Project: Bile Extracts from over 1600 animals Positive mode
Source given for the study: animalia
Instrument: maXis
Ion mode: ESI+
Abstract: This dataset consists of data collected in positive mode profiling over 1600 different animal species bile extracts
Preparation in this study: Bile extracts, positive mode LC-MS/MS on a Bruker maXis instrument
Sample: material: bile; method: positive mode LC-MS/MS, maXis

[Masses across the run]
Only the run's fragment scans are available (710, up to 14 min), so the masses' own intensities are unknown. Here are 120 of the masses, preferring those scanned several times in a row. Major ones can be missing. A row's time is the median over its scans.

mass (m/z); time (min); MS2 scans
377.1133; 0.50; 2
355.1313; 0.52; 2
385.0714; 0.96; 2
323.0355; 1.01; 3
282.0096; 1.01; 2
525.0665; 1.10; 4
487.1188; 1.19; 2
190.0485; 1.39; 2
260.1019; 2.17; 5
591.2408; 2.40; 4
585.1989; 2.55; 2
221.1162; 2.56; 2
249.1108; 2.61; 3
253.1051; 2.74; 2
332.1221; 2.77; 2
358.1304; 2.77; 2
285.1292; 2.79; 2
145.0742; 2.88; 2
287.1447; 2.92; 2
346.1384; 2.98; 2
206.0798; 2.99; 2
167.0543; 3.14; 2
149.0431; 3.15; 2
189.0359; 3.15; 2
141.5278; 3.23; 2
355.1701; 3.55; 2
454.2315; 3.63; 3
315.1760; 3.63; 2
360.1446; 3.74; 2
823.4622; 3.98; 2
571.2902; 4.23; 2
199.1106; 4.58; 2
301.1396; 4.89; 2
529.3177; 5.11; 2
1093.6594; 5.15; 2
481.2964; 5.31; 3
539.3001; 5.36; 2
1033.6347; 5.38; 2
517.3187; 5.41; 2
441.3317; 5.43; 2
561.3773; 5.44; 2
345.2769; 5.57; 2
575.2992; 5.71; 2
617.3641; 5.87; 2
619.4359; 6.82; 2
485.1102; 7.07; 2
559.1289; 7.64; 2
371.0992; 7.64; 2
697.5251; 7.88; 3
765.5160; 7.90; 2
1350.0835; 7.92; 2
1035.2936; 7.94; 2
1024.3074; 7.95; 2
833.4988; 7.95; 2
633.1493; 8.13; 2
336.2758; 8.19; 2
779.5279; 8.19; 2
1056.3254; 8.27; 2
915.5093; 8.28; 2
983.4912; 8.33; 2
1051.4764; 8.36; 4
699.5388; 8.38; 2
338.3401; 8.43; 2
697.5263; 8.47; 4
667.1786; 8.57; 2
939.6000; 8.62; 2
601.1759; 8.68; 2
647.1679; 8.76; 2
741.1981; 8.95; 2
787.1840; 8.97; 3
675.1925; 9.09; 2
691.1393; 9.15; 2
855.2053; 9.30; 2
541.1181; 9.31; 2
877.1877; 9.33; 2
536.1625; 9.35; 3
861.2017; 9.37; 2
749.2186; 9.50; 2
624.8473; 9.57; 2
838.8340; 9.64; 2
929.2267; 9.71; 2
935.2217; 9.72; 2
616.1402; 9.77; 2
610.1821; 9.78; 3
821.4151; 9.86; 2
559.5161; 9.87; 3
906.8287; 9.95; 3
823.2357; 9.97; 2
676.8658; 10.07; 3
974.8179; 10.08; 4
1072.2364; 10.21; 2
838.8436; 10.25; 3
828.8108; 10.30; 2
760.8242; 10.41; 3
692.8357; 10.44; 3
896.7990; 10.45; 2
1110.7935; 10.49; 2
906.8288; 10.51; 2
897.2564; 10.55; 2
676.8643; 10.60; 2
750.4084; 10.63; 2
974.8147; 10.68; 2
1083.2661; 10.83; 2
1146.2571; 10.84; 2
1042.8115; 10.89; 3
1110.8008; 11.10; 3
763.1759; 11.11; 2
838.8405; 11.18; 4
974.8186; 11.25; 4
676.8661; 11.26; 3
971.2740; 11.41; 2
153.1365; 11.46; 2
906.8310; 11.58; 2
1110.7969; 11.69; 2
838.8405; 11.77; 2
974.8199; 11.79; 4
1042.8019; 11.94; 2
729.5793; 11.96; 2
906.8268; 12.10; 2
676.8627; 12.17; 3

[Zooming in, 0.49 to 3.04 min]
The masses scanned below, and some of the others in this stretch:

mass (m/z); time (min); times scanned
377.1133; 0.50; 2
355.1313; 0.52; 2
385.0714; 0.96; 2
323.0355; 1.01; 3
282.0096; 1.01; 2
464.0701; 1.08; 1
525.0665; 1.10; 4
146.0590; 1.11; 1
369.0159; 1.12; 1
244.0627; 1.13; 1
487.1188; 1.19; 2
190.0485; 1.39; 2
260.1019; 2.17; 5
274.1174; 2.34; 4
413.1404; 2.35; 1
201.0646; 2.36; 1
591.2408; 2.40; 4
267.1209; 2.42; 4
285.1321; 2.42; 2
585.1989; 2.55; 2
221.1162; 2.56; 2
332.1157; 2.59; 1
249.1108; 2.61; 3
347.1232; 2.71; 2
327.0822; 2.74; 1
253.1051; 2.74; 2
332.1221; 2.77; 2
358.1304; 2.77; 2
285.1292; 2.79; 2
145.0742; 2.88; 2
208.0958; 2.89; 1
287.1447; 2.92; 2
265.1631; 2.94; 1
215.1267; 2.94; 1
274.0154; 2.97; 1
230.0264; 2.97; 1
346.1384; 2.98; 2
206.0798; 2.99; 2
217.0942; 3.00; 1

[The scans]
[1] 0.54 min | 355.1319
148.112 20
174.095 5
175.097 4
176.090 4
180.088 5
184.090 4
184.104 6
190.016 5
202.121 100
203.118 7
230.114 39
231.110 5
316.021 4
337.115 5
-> By mass alone: 148.112 C10H14N+. Candidate ion formulas, none certain: C16H23N2O5S+ 0.13.

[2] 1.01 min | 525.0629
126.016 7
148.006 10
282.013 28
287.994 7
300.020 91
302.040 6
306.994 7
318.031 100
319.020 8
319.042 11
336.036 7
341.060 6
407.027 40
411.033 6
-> Candidate ion formulas, none certain: C21H21N2O10S2+ 0.09.

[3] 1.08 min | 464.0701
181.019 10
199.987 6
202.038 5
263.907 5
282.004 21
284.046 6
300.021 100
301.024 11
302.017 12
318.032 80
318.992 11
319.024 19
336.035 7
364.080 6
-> Mass differences fit C6H10O5 to 302.017.

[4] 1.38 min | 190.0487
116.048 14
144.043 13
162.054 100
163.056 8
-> [M+H]+ of C10H7NO3, probably Kynurenic acid, O=C(O)c1cc(=O)c2ccccc2[nH]1. Estimated probability 0.80.
Annotated peaks:
162.054: C9H8NO2+ loss of CO
144.043: C9H6NO+ loss of CH2O2
116.048: C8H6N+ loss of C2H2O3
Ranked candidates for C10H7NO3 [M+H]+:
80% Kynurenic acid, O=C(O)c1cc(=O)c2ccccc2[nH]1
5% 8-hydroxy-2-quinolinecarboxylic acid, O=C(O)c1ccc2cccc(O)c2n1
15% other

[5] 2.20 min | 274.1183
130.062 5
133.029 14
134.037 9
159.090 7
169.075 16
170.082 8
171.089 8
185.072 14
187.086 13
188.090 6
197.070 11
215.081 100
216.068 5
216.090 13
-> Candidate ion formulas, none certain: C14H16N3O3+ 0.76. The first would be C14H15N3O3 as [M+H]+. Assuming C14H16N3O3+: assigned ions: 215.081 C12H11N2O2+, 197.070 C12H9N2O+, 187.086 C11H11N2O+, 170.082 C8H12NO3+, 169.075 C11H9N2+, 159.090 C10H11N2+, 133.029 C8H5O2+.

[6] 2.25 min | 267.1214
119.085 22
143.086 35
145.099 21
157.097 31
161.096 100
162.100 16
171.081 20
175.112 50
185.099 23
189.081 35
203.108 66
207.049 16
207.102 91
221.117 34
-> C14H19O5+; most likely C14H18O5 as [M+H]+. No structure assigned. Estimated probability 0.79.
Annotated peaks:
221.117: C13H17O3+ loss of CH2O2
207.102: C12H15O3+ loss of C2H4O2
203.108: C13H15O2+ loss of CH2O2 + H2O
175.112: C12H15O+ loss of C2H4O4
171.081: C12H11O+
161.096: C11H13O+
145.099: C11H13+
143.086: C11H11+
119.085: C9H11+

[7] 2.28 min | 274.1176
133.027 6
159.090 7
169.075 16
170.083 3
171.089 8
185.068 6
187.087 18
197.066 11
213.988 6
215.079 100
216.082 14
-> Candidate ion formulas, none certain: C14H16N3O3+ 0.70. The first would be C14H15N3O3 as [M+H]+. Assuming C14H16N3O3+: assigned product ions: 215.079 C12H11N2O2+, 187.087 C11H11N2O+, 169.075 C11H9N2+, 159.090 C10H11N2+, 133.027 C8H5O2+.

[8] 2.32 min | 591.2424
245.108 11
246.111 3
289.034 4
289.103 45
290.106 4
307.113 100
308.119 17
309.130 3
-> The ion is C28H40NaO12+. Estimated probability 0.98.

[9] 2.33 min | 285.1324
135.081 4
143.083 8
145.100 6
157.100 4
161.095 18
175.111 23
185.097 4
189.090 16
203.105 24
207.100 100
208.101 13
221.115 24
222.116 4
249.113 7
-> C14H21O6+; most likely C14H20O6 as [M+H]+. No structure assigned. Estimated probability 0.95.
Annotated peaks:
249.113: C14H17O4+ loss of 2 H2O
221.115: C13H17O3+ loss of CH2O2 + H2O
207.100: C12H15O3+ loss of C2H6O3
203.105: C13H15O2+
189.090: C12H13O2+
185.097: C13H13O+
175.111: C12H15O+
161.095: C11H13O+
145.100: C11H13+

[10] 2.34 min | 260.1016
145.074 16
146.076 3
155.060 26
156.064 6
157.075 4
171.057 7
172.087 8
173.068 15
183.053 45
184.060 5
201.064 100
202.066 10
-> C13H14N3O3+; most likely C13H13N3O3 as [M+H]+. No structure assigned. Estimated probability 0.99. Likely class: Carboxylic acids and derivatives.
Annotated peaks:
201.064: C11H9N2O2+ loss of C2H5NO
183.053: C11H7N2O+ loss of C2H7NO2
172.087: C10H10N3+ loss of C3H4O3
171.057: C10H7N2O+ loss of C3H7NO2
155.060: C10H7N2+
145.074: C9H9N2+
Ranked candidates for C13H13N3O3 [M+H]+:
9% 2-acetamido-3-quinoxalin-2-ylpropanoic acid, CC(=O)NC(Cc1cnc2ccccc2n1)C(=O)O
4% CC(=O)NC(Cc1ncnc2ccccc12)C(=O)O (in silico)
87% other

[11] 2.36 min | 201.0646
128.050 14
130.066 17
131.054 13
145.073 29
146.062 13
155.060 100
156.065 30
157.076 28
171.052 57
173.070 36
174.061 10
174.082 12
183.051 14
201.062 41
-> Tentative composition C11H9N2O2+. This spectrum alone may not be enough to confirm it. Estimated probability 0.72.
Annotated peaks:
173.070: C10H9N2O+ loss of CO
157.076: C10H9N2+ loss of CO2
155.060: C10H7N2+ loss of CH2O2
130.066: C9H8N+ loss of C2HNO2
128.050: C9H6N+ loss of C2H3NO2

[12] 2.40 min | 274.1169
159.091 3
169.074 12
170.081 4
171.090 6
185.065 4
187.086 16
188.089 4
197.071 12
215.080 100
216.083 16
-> Candidate ion formulas, none certain: C14H16N3O3+ 0.50.

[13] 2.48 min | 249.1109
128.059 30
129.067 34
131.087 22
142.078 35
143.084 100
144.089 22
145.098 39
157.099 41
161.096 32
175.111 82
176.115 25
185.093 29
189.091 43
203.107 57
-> C14H17O4+; most likely C14H16O4 as [M+H]+. No structure assigned. Estimated probability 0.83.
Annotated peaks:
203.107: C13H15O2+ loss of CH2O2
189.091: C12H13O2+ loss of C2H4O2
175.111: C12H15O+ loss of C2H2O3
161.096: C11H13O+ loss of C3H4O3
143.084: C11H11+
131.087: C10H11+

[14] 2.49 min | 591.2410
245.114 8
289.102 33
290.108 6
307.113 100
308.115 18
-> Comes out with scan 9, and the two masses fit one molecule, C14H20O6, as [M+H]+ there and [2M+Na]+ here. That would make the ion C28H40NaO12+.
Annotated peaks:
245.114: C13H18NaO3+

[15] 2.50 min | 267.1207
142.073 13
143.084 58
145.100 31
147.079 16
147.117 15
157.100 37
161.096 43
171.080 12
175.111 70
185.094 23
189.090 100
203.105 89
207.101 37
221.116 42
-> Elutes with scan 9, and the two masses fit one molecule, C14H20O6, as [M+H]+ there and [M+H-H2O]+ here. That would make the ion C14H19O5+.
Annotated peaks:
221.116: C13H17O3+ loss of CH2O2
207.101: C12H15O3+ loss of C2H4O2
203.105: C13H15O2+ loss of CH2O2 + H2O
189.090: C12H13O2+ loss of C2H6O3
185.094: C13H13O+
175.111: C12H15O+ loss of C2H4O4
171.080: C12H11O+
161.096: C11H13O+
157.100: C12H13+
147.117: C11H15+
147.079: C10H11O+
145.100: C11H13+
143.084: C11H11+

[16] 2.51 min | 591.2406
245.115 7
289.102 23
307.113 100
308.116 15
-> Comes out with scan 9, and the two masses fit one molecule, C14H20O6, as [M+H]+ there and [2M+Na]+ here. The ion is then C28H40NaO12+.

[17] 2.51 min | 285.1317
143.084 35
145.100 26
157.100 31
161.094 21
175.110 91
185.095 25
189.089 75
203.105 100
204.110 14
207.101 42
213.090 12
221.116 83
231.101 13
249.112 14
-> C14H21O6+; most likely C14H20O6 as [M+H]+. No structure assigned. Estimated probability 0.84.
Annotated peaks:
249.112: C14H17O4+ loss of 2 H2O
231.101: C14H15O3+ loss of 3 H2O
221.116: C13H17O3+ loss of CH2O2 + H2O
213.090: C14H13O2+
207.101: C12H15O3+ loss of C2H6O3
203.105: C13H15O2+
189.089: C12H13O2+
185.095: C13H13O+
175.110: C12H15O+
161.094: C11H13O+
157.100: C12H13+
145.100: C11H13+
143.084: C11H11+

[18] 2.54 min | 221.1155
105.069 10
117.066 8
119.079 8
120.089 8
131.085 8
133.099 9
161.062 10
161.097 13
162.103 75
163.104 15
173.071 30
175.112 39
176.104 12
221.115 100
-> Tentative composition C13H17O3+. Estimated probability 0.57.
Annotated peaks:
221.115: C13H17O3+ precursor
175.112: C12H15O+ loss of CH2O2
161.097: C11H13O+ loss of C2H4O2
131.085: C10H11+ loss of C3H6O3
105.069: C8H9+

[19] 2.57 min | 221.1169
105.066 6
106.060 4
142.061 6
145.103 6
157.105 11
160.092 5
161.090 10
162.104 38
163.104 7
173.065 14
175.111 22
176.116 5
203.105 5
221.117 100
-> The ion is C13H17O3+.

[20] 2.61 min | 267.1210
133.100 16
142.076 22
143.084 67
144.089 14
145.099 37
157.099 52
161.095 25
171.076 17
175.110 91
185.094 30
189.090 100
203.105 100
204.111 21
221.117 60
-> This mass peaks at the same time as that of scan 9, and together they fit one molecule, C14H20O6, as [M+H]+ there and [M+H-H2O]+ here. The ion is then C14H19O5+.
Annotated peaks:
221.117: C13H17O3+ loss of CH2O2
203.105: C13H15O2+ loss of CH2O2 + H2O
189.090: C12H13O2+ loss of C2H6O3
161.095: C11H13O+
133.100: C10H13+

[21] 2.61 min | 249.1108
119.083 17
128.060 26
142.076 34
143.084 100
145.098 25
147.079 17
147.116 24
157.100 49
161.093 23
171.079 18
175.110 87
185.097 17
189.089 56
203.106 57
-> C14H17O4+; most likely C14H16O4 as [M+H]+. No structure assigned. Estimated probability 0.84.
Annotated peaks:
203.106: C13H15O2+ loss of CH2O2
189.089: C12H13O2+ loss of C2H4O2
185.097: C13H13O+ loss of CH2O2 + H2O
175.110: C12H15O+ loss of C2H2O3
171.079: C12H11O+ loss of C2H6O3
157.100: C12H13+ loss of C2H4O4
147.116: C11H15+
147.079: C10H11O+

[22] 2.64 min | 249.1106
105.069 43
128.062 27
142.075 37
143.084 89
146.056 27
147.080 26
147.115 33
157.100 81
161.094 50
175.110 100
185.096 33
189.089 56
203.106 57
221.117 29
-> C14H17O4+; most likely C14H16O4 as [M+H]+. No structure assigned. Estimated probability 0.84.
Annotated peaks:
221.117: C13H17O3+ loss of CO
203.106: C13H15O2+ loss of CH2O2
185.096: C13H13O+ loss of CH2O2 + H2O
175.110: C12H15O+ loss of C2H2O3
157.100: C12H13+ loss of C2H4O4
147.080: C10H11O+
143.084: C11H11+
105.069: C8H9+

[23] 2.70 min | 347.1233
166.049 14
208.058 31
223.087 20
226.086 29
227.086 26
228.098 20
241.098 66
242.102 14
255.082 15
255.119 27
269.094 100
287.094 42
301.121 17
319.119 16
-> Tentative composition C17H19N2O6+. Estimated probability 0.68.
Annotated peaks:
269.094: C15H13N2O3+ loss of C2H6O3
241.098: C14H13N2O2+
226.086: C14H12NO2+
223.087: C14H11N2O+
208.058: C10H10NO4+
166.049: C8H8NO3+
Ranked candidates for C17H18N2O6 [M+H]+:
26% Nifedipine, COC(=O)C1=C(C)NC(C)=C(C(=O)OC)C1c1ccccc1[N+](=O)[O-]
74% other

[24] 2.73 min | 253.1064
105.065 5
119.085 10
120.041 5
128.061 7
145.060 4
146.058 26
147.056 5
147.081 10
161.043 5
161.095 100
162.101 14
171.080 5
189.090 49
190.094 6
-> Tentative composition C13H17O5+. Estimated probability 0.51.
Annotated peaks:
189.090: C12H13O2+ loss of CH2O2 + H2O
171.080: C12H11O+
161.095: C11H13O+ loss of C2H4O4
161.043: C6H9O5+ loss of C7H8
147.081: C10H11O+
119.085: C9H11+

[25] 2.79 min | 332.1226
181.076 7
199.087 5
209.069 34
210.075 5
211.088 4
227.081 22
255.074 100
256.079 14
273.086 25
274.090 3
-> Candidate ion formulas, none certain: C16H18N3O5+ 0.56. The first would be C16H17N3O5 as [M+H]+. Assuming C16H18N3O5+: fragment formulas: 273.086 C14H13N2O4+, 255.074 C14H11N2O3+, 227.081 C13H11N2O2+, 209.069 C13H9N2O+, 199.087 C12H11N2O+, 181.076 C12H9N2+.

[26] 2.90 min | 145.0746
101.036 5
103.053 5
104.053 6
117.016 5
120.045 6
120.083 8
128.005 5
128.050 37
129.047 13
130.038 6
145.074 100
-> Tentative composition C9H9N2+.

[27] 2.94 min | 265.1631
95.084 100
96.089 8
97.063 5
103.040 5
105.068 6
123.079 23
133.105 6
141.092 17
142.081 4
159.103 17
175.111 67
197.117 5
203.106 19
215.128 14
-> Candidate ion formulas, none certain: C12H25O6+ 0.55. The first would be C12H24O6 as [M+H]+. Assuming C12H25O6+: fragments: 215.128 C11H19O4+, 197.117 C11H17O3+, 175.111 C12H15O+, 141.092 C8H13O2+, 103.040 C4H7O3+, 95.084 C7H11+.

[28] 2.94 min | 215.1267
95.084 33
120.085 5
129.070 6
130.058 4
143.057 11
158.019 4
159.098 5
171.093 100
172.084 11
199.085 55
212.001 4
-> Tentative composition C11H19O4+. This ion alone may not settle the call. Some main peaks are unassigned, so the spectrum may be mixed.

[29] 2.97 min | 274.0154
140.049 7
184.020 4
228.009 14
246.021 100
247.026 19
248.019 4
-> Mass differences fit CO to 246.021, CH2O2 to 228.009. Candidate ion formulas, none certain: C13H8NO4S+ 0.77. The first would be C13H7NO4S as [M+H]+. Assuming C13H8NO4S+: assigned ions: 246.021 C12H8NO3S+, 140.049 C10H6N+.

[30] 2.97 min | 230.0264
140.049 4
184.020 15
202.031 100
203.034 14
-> C12H8NO2S+; most likely C12H7NO2S as [M+H]+. No structure assigned. Estimated probability 0.71.
Annotated peaks:
202.031: C11H8NOS+ loss of CO
184.020: C11H6NS+ loss of CH2O2
140.049: C10H6N+ loss of C2H2O2S

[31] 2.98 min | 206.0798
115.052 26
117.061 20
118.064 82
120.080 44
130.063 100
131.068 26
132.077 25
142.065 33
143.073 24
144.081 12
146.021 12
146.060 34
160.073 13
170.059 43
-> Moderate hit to Indolelactic acid, O=C(O)C(O)Cc1c[nH]c2ccccc12; C11H11NO3 as [M+H]+. The formula is firmer than the structure.
Annotated peaks:
170.059: C11H8NO+ loss of 2 H2O
146.060: C9H8NO+ loss of C2H4O2
144.081: C10H10N+ loss of CH2O3
142.065: C10H8N+ loss of CH2O2 + H2O
118.064: C8H8N+ loss of C3H4O3

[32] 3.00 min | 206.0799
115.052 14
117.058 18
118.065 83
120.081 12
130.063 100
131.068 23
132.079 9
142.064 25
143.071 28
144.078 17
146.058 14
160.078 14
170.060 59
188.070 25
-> [M+H]+ of Indolelactic acid (C11H11NO3); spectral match. O=C(O)C(O)Cc1c[nH]c2ccccc12.
Annotated peaks:
188.070: C11H10NO2+ loss of H2O
170.060: C11H8NO+ loss of 2 H2O
146.058: C9H8NO+ loss of C2H4O2
142.064: C10H8N+ loss of CH2O2 + H2O
118.065: C8H8N+ loss of C3H4O3

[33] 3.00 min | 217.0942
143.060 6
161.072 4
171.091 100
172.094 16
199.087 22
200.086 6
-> C12H13N2O2+; most likely C12H12N2O2 as [M+H]+. No structure assigned. Estimated probability 0.97.
Annotated peaks:
199.087: C12H11N2O+ loss of H2O
171.091: C11H11N2+ loss of CH2O2
143.060: C9H7N2+ loss of C3H6O2
Ranked candidates for C12H12N2O2 [M+H]+:
16% 3-(4-methylquinazolin-2-yl)propanoic acid, Cc1nc(CCC(=O)O)nc2ccccc12
84% other

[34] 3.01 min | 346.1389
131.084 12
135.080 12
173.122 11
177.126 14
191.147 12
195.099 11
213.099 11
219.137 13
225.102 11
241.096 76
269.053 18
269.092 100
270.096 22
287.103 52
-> No confident match or formula.

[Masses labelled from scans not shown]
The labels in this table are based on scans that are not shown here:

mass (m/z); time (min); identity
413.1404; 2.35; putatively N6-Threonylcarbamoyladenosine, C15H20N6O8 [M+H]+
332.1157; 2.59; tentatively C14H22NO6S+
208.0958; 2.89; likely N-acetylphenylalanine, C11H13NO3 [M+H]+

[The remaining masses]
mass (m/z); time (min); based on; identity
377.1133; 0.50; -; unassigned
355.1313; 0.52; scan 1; unassigned
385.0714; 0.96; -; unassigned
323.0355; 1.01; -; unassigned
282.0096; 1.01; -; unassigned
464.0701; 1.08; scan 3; unassigned
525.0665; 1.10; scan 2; unassigned
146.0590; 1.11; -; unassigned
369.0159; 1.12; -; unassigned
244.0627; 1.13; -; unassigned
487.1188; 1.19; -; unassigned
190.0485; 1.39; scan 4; likely Kynurenic acid, C10H7NO3 [M+H]+
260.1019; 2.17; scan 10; probably C13H13N3O3 [M+H]+
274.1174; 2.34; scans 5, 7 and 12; unassigned
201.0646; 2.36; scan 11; tentatively C11H9N2O2+
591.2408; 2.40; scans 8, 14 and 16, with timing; probably [2M+Na]+ of the molecule that gives 285.1321 (C14H20O6)
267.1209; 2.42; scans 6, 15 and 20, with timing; probably [M+H-H2O]+ of the molecule that gives 285.1321 (C14H20O6)
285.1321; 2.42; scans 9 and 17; probably C14H20O6 [M+H]+
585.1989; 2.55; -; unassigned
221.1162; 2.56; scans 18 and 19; tentatively C13H17O3+
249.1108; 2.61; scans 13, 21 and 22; probably C14H16O4 [M+H]+
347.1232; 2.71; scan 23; tentatively C17H19N2O6+
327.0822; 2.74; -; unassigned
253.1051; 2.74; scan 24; tentatively C13H17O5+
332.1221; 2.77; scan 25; unassigned
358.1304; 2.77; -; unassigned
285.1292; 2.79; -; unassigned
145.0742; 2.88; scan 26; tentatively C9H9N2+
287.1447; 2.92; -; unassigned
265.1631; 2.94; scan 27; unassigned
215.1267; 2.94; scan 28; tentatively C11H19O4+ (the spectrum may be mixed)
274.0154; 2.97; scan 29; unassigned
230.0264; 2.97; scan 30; probably C12H7NO2S [M+H]+
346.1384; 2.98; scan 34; unassigned
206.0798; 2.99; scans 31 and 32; putatively Indolelactic acid, C11H11NO3 [M+H]+
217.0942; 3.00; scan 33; probably C12H12N2O2 [M+H]+

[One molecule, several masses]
- At 2.42 min, 3 masses probably come from one molecule, C14H20O6: 285.1321 [M+H]+, 267.1209 [M+H-H2O]+ and 591.2408 [2M+Na]+.